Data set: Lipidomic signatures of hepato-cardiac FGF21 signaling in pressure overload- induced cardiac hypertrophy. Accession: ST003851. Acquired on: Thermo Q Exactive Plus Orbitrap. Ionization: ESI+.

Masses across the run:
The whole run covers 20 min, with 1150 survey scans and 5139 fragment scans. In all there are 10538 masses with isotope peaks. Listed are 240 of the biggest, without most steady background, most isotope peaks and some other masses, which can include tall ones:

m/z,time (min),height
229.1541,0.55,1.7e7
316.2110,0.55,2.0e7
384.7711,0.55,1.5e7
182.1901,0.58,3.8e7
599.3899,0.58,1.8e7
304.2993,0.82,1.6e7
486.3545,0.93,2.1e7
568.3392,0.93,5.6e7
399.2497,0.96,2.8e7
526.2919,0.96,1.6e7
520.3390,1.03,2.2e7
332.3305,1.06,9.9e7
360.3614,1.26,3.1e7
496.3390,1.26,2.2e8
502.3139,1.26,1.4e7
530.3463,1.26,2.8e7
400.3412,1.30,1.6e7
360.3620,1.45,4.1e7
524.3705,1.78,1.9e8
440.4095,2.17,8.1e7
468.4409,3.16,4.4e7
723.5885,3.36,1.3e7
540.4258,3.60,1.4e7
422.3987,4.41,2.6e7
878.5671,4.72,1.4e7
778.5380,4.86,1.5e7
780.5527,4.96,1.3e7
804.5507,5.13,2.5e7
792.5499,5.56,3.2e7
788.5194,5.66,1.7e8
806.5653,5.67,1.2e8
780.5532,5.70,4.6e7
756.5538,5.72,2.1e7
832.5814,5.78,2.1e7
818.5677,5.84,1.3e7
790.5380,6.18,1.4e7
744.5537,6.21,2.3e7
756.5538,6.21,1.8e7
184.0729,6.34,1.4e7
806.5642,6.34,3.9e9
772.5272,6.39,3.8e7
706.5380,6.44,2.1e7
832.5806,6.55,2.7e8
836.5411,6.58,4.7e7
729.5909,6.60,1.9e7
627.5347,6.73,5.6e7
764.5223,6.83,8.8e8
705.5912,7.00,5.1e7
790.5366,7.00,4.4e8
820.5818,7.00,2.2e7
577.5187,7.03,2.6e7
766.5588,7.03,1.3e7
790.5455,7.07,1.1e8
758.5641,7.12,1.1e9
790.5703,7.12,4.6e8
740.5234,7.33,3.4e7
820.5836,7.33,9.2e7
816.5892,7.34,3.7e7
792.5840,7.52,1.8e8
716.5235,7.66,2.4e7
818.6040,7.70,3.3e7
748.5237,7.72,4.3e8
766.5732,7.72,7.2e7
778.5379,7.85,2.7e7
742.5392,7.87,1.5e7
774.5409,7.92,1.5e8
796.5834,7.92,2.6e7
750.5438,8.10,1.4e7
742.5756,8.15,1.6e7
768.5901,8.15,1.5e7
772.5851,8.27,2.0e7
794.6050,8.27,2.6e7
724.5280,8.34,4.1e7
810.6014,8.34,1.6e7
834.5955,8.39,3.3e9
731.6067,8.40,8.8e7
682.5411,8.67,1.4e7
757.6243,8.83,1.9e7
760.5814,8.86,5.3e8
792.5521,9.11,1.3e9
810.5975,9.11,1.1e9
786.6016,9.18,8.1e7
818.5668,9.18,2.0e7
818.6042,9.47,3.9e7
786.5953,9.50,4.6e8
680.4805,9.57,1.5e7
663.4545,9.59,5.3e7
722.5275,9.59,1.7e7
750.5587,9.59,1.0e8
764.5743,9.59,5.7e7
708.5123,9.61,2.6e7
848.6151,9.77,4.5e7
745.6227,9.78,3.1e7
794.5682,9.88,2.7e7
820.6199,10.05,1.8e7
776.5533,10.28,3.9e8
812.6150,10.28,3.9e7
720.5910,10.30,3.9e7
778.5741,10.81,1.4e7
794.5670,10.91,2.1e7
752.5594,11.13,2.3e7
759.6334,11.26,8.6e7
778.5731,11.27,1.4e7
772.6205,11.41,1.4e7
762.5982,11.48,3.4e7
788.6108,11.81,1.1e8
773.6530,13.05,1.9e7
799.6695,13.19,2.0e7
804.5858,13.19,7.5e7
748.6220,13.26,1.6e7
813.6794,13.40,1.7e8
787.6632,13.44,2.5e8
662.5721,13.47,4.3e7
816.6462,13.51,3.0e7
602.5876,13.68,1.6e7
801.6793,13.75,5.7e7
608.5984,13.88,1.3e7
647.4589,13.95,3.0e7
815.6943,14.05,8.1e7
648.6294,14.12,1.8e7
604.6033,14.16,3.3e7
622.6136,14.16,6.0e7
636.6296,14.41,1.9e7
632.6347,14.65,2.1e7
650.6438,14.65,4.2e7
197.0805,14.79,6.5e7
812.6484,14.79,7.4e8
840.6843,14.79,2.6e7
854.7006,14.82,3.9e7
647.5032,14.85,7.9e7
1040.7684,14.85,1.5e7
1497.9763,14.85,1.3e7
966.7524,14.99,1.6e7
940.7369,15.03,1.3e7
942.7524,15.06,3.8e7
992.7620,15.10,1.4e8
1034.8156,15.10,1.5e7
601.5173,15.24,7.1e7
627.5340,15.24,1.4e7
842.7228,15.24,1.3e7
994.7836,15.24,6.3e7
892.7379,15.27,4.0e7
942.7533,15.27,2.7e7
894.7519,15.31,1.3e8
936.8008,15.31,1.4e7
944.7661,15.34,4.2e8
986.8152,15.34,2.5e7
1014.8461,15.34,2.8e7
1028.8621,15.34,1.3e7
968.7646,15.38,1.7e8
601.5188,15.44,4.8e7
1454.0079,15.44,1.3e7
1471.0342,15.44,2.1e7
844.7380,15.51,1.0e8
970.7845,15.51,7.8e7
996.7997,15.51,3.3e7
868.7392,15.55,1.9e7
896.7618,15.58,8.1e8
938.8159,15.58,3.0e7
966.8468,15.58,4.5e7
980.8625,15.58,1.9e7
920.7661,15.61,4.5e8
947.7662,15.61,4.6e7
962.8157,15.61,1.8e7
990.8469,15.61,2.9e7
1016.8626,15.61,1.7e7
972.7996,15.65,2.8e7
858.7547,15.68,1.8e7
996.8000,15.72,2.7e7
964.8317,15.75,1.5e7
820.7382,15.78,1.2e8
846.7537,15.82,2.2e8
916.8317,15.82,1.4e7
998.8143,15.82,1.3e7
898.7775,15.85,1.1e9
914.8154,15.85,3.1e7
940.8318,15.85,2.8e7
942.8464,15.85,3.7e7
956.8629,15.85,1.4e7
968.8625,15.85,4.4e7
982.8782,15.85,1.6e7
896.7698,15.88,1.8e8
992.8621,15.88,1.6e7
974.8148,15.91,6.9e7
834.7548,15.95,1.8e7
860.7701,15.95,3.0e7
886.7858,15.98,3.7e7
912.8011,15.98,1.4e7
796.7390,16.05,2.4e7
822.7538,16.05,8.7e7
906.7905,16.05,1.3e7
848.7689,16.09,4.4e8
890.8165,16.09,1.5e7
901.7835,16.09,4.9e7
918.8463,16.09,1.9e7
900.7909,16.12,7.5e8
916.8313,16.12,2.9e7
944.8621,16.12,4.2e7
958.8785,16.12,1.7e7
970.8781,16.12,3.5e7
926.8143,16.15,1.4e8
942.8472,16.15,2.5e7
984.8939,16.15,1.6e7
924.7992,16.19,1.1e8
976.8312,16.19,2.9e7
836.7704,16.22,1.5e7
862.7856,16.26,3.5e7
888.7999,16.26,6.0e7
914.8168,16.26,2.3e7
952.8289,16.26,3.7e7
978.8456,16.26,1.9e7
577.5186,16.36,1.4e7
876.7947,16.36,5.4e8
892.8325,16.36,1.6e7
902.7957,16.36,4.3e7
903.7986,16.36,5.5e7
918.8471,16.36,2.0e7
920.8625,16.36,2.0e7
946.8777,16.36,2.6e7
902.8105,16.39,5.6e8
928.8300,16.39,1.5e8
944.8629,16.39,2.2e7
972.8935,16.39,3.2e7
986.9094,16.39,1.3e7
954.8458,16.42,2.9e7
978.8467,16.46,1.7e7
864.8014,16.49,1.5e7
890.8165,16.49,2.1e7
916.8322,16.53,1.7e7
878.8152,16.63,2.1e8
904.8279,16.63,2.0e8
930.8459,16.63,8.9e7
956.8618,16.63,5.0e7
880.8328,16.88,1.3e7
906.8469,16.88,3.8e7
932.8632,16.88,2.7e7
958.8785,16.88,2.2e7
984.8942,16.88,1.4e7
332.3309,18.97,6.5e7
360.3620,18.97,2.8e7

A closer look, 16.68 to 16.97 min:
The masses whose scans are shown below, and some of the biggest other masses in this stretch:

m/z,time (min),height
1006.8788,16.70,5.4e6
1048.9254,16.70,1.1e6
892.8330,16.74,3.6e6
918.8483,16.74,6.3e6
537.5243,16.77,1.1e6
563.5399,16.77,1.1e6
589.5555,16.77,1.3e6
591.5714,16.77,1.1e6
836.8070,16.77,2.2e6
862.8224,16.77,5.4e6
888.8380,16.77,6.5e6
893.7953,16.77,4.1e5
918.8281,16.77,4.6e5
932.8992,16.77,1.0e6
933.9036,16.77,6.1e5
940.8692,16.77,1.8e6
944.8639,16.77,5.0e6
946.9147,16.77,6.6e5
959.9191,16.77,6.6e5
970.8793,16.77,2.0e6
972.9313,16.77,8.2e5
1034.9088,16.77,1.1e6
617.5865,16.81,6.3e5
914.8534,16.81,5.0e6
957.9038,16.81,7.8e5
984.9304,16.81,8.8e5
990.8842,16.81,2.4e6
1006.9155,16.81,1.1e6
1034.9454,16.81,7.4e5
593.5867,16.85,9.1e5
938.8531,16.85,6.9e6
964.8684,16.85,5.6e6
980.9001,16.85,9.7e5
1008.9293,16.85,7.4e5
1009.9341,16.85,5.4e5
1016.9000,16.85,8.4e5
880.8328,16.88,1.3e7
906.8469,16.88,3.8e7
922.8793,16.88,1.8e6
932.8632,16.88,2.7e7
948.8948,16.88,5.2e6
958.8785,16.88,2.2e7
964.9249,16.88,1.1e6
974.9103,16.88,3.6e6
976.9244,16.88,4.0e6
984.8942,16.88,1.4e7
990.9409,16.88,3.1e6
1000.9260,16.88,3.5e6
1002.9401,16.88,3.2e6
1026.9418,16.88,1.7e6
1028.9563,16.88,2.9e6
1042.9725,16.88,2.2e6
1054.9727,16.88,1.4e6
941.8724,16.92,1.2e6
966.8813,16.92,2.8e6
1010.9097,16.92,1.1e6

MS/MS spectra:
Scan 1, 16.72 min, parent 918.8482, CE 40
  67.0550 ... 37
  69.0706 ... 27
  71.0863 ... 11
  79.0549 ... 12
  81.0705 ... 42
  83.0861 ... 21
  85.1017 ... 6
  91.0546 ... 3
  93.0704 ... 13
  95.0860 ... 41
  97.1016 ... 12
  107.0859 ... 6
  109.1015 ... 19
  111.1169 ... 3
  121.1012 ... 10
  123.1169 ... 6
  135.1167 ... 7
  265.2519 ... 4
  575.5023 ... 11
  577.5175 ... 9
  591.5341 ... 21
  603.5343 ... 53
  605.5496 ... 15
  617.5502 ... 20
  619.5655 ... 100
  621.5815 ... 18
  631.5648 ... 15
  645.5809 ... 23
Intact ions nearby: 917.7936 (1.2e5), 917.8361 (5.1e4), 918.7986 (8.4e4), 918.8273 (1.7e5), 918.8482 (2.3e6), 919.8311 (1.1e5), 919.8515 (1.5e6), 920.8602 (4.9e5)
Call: Level 3: TG 55:2 | C58H108O6 | [M+NH4]+. Only the total of carbons and double bonds is known.

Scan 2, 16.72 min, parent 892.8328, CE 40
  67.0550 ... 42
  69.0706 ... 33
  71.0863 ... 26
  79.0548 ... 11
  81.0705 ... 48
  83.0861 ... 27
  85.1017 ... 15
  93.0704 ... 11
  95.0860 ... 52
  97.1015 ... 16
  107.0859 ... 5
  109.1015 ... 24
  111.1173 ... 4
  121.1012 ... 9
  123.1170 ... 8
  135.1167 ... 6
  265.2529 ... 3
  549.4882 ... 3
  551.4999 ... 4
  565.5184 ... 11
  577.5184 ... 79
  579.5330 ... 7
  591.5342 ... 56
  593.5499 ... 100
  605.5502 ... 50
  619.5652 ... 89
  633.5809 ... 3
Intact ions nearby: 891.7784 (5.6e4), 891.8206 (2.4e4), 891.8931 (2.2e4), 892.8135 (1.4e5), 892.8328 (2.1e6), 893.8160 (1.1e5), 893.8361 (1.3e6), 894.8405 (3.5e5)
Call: [M+NH4]+ of TG 53:1, C56H106O6 (rule-based lipid annotation). Sum composition; the individual chains are not resolved.

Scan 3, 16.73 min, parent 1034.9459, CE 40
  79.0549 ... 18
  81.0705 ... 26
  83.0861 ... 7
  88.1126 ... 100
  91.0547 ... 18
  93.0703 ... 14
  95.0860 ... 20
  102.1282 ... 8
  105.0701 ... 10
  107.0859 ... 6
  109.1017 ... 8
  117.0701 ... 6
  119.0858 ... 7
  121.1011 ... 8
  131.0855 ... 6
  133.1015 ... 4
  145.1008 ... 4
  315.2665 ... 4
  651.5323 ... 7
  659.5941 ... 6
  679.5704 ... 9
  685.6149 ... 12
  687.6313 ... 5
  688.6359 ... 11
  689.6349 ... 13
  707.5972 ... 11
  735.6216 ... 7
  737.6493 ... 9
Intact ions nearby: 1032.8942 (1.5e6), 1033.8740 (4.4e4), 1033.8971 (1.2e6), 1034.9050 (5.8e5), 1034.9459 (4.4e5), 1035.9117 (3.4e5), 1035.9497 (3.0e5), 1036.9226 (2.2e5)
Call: Small ions: 95.0860 C7H11+, 91.0547 C7H7+, 88.1126 C5H14N+, 81.0705 C6H9+, 79.0549 C6H7+. No formula scored well. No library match. The spectrum may be mixed.

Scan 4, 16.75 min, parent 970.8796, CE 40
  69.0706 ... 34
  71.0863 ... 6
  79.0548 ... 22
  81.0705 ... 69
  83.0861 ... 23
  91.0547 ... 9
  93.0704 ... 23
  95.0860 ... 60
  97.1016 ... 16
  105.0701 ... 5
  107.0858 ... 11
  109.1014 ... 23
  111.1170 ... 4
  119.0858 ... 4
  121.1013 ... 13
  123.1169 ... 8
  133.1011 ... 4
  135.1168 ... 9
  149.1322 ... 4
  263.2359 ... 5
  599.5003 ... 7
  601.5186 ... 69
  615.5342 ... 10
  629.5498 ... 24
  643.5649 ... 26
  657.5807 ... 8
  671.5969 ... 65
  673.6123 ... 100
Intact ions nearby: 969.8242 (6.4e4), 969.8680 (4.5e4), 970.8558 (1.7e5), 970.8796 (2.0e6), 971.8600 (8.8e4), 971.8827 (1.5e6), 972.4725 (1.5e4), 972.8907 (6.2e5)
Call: [M+NH4]+ of TG 59:4, C62H112O6 (rule-based lipid annotation).

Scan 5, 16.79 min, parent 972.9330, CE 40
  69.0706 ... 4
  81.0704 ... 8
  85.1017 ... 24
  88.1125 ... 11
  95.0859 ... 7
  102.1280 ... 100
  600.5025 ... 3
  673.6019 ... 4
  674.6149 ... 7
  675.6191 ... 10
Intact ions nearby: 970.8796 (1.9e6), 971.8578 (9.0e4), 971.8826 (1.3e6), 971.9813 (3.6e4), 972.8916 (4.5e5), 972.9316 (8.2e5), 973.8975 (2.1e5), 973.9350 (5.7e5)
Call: Small ions: 102.1280 C6H16N+, 95.0859 C7H11+, 88.1125 C5H14N+, 85.1017 C6H13+, 81.0704 C6H9+. No formula scored well. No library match.

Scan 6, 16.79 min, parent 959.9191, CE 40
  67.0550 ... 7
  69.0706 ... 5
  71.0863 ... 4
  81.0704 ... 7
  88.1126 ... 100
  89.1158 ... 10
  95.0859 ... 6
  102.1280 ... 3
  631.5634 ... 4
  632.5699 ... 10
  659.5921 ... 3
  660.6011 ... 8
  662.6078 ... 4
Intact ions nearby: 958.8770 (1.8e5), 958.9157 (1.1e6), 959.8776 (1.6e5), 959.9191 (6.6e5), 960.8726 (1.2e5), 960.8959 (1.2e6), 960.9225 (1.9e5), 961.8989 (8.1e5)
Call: Small ions: 95.0859 C7H11+, 88.1126 C5H14N+, 81.0704 C6H9+, 67.0550 C5H7+. No formula scored well. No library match.

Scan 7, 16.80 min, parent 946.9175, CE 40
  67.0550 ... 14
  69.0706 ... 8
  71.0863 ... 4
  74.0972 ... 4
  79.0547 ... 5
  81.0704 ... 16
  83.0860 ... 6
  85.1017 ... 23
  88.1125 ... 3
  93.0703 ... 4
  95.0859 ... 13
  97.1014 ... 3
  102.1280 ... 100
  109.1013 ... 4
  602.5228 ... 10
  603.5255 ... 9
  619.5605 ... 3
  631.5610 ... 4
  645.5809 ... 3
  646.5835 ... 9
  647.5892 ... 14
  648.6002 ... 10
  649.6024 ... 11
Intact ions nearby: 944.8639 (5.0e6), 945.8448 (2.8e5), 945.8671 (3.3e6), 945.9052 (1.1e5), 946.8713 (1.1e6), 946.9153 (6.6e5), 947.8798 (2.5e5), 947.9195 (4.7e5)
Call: Small ions: 102.1280 C6H16N+, 95.0859 C7H11+, 85.1017 C6H13+, 81.0704 C6H9+, 67.0550 C5H7+. No formula scored well. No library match. The spectrum may be mixed.

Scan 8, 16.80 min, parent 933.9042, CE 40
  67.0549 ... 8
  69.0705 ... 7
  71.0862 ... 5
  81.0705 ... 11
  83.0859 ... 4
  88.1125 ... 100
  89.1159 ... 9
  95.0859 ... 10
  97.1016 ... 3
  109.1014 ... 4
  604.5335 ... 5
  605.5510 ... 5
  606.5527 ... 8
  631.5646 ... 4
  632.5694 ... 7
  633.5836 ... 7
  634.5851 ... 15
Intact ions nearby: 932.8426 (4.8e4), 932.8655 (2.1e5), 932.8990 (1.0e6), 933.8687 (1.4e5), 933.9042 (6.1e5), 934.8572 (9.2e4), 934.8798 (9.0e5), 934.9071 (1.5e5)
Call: Small ions: 95.0859 C7H11+, 88.1125 C5H14N+, 81.0705 C6H9+, 69.0705 C5H9+, 67.0549 C5H7+. No formula scored well. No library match.

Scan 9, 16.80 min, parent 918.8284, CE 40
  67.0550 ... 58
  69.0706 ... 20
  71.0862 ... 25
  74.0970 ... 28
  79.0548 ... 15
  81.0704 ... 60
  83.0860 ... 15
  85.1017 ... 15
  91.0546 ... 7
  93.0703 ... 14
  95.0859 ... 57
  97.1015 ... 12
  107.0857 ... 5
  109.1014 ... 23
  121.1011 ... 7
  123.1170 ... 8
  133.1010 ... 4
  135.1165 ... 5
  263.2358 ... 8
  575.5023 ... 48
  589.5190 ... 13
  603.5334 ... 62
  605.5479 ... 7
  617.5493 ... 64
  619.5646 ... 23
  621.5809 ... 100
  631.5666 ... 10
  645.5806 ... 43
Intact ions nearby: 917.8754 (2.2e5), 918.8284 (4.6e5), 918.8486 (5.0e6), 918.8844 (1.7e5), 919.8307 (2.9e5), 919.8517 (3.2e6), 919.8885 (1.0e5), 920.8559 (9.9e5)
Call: Ion formula probably C61H108NO4+. This ion alone may not settle the call. The spectrum may be mixed.

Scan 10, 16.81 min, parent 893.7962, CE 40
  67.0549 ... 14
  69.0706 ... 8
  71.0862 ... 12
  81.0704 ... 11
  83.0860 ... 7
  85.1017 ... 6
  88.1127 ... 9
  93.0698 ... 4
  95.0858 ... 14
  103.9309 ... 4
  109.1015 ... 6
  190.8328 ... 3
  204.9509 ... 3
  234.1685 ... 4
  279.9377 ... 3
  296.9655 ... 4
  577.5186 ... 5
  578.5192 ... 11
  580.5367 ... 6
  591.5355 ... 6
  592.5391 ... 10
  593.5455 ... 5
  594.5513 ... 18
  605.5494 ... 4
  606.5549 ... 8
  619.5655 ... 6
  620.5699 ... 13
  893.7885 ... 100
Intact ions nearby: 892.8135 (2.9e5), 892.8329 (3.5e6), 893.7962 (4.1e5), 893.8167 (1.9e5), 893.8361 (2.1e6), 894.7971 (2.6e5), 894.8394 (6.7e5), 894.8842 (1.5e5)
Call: Small ions: 95.0858 C7H11+, 88.1127 C5H14N+, 81.0704 C6H9+, 71.0862 C5H11+, 67.0549 C5H7+. No formula scored well. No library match. The spectrum may be mixed.

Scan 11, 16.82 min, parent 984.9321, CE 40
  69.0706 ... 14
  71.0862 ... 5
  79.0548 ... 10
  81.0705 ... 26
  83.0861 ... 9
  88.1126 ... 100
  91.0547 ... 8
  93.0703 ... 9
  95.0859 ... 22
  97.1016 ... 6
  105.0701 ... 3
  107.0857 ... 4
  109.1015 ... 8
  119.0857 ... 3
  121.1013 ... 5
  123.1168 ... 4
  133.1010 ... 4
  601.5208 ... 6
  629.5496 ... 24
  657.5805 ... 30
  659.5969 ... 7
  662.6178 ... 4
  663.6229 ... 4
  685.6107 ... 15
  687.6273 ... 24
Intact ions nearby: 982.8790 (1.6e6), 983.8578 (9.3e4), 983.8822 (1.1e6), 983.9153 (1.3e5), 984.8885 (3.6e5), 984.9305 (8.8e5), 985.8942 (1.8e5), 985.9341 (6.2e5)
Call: Ion formula probably C64H122NO5+. This ion alone may not settle the call.

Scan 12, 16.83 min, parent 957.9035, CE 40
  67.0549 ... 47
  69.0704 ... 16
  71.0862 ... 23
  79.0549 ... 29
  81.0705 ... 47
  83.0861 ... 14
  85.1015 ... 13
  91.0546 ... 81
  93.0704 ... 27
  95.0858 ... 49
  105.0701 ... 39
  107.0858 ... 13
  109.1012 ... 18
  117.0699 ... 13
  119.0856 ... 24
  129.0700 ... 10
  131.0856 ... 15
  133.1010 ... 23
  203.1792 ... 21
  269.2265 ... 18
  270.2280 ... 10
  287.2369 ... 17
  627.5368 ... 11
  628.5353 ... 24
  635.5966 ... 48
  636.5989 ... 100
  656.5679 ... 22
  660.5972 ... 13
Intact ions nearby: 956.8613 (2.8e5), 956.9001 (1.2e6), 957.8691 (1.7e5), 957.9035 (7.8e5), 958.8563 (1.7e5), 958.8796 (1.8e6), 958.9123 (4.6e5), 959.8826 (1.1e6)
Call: Small ions: 105.0701 C8H9+, 95.0858 C7H11+, 91.0546 C7H7+, 81.0705 C6H9+, 67.0549 C5H7+. No formula scored well. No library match.

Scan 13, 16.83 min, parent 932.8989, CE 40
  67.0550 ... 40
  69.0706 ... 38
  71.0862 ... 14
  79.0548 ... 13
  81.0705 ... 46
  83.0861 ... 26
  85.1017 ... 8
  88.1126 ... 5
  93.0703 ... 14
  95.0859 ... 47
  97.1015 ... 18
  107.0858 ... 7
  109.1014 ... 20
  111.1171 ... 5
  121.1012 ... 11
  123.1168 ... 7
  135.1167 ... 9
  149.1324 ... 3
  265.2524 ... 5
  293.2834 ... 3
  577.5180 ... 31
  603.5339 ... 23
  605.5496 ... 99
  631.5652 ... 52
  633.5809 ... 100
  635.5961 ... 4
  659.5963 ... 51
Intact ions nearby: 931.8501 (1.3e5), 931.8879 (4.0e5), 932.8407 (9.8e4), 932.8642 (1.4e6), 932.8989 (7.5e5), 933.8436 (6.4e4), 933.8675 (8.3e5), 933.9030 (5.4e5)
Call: Small ions: 95.0859 C7H11+, 83.0861 C6H11+, 81.0705 C6H9+, 69.0706 C5H9+, 67.0550 C5H7+. No formula scored well. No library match. The spectrum may be mixed.

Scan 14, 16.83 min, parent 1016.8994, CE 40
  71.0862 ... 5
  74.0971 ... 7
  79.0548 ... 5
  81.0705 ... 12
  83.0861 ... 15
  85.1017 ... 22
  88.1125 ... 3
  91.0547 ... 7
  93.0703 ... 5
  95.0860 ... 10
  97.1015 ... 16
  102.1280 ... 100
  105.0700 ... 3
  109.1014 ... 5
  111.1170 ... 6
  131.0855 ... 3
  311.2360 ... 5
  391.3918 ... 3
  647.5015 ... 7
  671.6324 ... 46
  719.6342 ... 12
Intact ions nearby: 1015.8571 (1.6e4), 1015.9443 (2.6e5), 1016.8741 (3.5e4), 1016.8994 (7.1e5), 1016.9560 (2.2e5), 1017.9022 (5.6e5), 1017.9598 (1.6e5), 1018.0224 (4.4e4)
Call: Ion formula probably C67H118NO5+. This ion alone may not settle the call.

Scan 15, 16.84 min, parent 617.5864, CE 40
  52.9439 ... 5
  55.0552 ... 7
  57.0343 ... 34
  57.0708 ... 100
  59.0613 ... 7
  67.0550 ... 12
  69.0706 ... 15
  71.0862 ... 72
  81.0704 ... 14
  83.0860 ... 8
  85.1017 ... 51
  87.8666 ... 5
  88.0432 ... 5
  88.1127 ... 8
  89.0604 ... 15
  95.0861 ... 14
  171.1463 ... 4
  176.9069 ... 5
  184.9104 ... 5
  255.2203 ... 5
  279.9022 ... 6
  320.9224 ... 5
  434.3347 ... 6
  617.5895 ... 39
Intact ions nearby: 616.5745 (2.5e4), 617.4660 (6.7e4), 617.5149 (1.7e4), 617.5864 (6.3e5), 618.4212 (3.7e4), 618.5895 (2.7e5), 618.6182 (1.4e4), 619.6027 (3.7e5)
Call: Small ions: 89.0604 C4H9O2+, 85.1017 C6H13+, 71.0862 C5H11+, 57.0708 C4H9+, 57.0343 C3H5O+. Candidate ion formulas, none certain: C41H77O3+, score 0.89. Top candidate: [M+H]+ of C41H76O3. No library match.

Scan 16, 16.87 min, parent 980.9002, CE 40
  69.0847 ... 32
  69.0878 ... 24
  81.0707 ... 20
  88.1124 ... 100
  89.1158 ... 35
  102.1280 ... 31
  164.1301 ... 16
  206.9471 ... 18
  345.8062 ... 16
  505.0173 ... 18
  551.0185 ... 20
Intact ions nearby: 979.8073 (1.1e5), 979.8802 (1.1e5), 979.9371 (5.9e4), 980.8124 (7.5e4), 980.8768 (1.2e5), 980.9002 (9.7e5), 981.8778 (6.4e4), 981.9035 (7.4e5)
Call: Small ions: 102.1280 C6H16N+, 88.1124 C5H14N+, 81.0707 C6H9+. No formula scored well. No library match.

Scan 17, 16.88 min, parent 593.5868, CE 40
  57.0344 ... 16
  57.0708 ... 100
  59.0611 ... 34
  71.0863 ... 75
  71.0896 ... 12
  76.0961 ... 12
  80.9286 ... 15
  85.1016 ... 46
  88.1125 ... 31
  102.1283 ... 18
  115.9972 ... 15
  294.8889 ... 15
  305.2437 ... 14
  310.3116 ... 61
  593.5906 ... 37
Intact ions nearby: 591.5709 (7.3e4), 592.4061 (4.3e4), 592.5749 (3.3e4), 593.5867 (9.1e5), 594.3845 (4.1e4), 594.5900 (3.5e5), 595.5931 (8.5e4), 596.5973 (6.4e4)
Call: Small ions: 88.1125 C5H14N+, 85.1016 C6H13+, 71.0863 C5H11+, 59.0611 C2H7N2+, 57.0708 C4H9+. No formula scored well. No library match.

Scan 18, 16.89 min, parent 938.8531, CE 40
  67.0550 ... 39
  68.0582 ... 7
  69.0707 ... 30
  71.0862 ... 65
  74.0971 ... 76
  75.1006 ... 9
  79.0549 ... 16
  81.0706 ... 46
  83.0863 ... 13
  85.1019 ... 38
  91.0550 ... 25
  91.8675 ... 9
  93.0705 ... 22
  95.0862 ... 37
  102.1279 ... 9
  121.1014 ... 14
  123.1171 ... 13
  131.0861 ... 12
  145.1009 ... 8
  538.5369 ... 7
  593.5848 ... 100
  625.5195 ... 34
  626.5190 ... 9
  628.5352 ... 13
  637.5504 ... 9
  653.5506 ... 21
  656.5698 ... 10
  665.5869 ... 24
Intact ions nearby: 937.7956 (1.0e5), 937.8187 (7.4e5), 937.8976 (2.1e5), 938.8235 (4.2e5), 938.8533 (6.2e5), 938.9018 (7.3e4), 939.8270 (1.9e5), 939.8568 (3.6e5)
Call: Small ions: 85.1019 C6H13+, 81.0706 C6H9+, 74.0971 C4H12N+, 71.0862 C5H11+, 67.0550 C5H7+. No formula scored well. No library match.

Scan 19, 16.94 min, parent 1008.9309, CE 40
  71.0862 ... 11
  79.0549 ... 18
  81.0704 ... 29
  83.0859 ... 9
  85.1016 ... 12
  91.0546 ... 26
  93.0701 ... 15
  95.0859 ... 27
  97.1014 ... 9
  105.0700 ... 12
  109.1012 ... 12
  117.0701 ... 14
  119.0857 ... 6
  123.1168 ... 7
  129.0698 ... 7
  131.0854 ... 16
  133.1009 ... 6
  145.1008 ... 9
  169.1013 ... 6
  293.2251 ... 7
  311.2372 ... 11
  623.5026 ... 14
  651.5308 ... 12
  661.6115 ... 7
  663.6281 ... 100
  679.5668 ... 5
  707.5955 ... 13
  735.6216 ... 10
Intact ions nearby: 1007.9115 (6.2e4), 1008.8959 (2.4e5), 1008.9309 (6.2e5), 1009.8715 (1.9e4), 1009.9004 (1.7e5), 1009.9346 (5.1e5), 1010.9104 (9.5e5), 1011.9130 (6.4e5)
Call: Ion formula probably C66H122NO5+. This ion alone may not settle the call.

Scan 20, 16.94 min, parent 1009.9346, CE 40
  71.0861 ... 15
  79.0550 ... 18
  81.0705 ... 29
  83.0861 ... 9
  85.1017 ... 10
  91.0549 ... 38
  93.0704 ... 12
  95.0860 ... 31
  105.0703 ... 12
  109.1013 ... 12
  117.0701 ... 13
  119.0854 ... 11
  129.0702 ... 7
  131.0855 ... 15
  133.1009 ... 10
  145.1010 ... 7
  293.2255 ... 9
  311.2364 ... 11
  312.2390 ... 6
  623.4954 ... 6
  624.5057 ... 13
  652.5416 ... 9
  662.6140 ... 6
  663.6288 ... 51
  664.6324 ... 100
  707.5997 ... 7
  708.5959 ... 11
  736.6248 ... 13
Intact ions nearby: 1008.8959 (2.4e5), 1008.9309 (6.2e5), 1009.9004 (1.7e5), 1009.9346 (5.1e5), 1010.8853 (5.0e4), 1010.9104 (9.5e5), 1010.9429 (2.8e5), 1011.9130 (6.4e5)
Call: Small ions: 131.0855 C10H11+, 95.0860 C7H11+, 91.0549 C7H7+, 81.0705 C6H9+, 79.0550 C6H7+. No formula scored well. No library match.

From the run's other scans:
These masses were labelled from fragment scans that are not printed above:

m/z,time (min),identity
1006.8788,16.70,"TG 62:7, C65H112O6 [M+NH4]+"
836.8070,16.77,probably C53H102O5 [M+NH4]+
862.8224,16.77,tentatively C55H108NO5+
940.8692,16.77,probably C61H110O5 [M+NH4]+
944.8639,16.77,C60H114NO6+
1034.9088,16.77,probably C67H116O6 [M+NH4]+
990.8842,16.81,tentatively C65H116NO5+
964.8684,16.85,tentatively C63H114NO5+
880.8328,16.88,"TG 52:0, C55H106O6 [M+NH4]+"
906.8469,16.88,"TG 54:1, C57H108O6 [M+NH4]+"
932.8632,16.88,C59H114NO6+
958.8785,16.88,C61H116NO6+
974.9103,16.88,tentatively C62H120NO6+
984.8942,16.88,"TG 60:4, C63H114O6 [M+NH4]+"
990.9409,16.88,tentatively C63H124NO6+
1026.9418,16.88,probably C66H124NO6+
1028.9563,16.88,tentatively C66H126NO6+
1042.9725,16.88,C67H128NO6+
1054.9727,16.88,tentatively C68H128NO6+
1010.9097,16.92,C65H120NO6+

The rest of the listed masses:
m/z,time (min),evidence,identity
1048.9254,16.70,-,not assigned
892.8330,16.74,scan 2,"TG 53:1, C56H106O6 [M+NH4]+"
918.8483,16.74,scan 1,"TG 55:2, C58H108O6 [M+NH4]+"
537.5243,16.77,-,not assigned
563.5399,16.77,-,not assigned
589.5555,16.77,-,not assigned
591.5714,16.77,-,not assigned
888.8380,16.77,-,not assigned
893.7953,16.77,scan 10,not assigned
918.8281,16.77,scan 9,tentatively C61H108NO4+ (the spectrum may be mixed)
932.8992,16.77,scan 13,not assigned
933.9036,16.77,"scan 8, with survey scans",probably an isotope peak of 932.8992
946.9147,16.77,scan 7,not assigned
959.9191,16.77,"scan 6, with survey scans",probably an isotope peak of 958.9149
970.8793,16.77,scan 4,"TG 59:4, C62H112O6 [M+NH4]+"
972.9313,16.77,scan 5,not assigned
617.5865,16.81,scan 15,not assigned
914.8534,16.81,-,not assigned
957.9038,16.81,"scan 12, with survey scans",probably an isotope peak of 956.9002
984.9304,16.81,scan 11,tentatively C64H122NO5+
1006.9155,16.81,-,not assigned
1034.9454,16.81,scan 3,not assigned
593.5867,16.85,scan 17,not assigned
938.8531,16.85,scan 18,not assigned
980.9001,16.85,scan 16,not assigned
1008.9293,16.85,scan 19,tentatively C66H122NO5+
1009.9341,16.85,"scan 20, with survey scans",probably an isotope peak of 1008.9293
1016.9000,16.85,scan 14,tentatively C67H118NO5+
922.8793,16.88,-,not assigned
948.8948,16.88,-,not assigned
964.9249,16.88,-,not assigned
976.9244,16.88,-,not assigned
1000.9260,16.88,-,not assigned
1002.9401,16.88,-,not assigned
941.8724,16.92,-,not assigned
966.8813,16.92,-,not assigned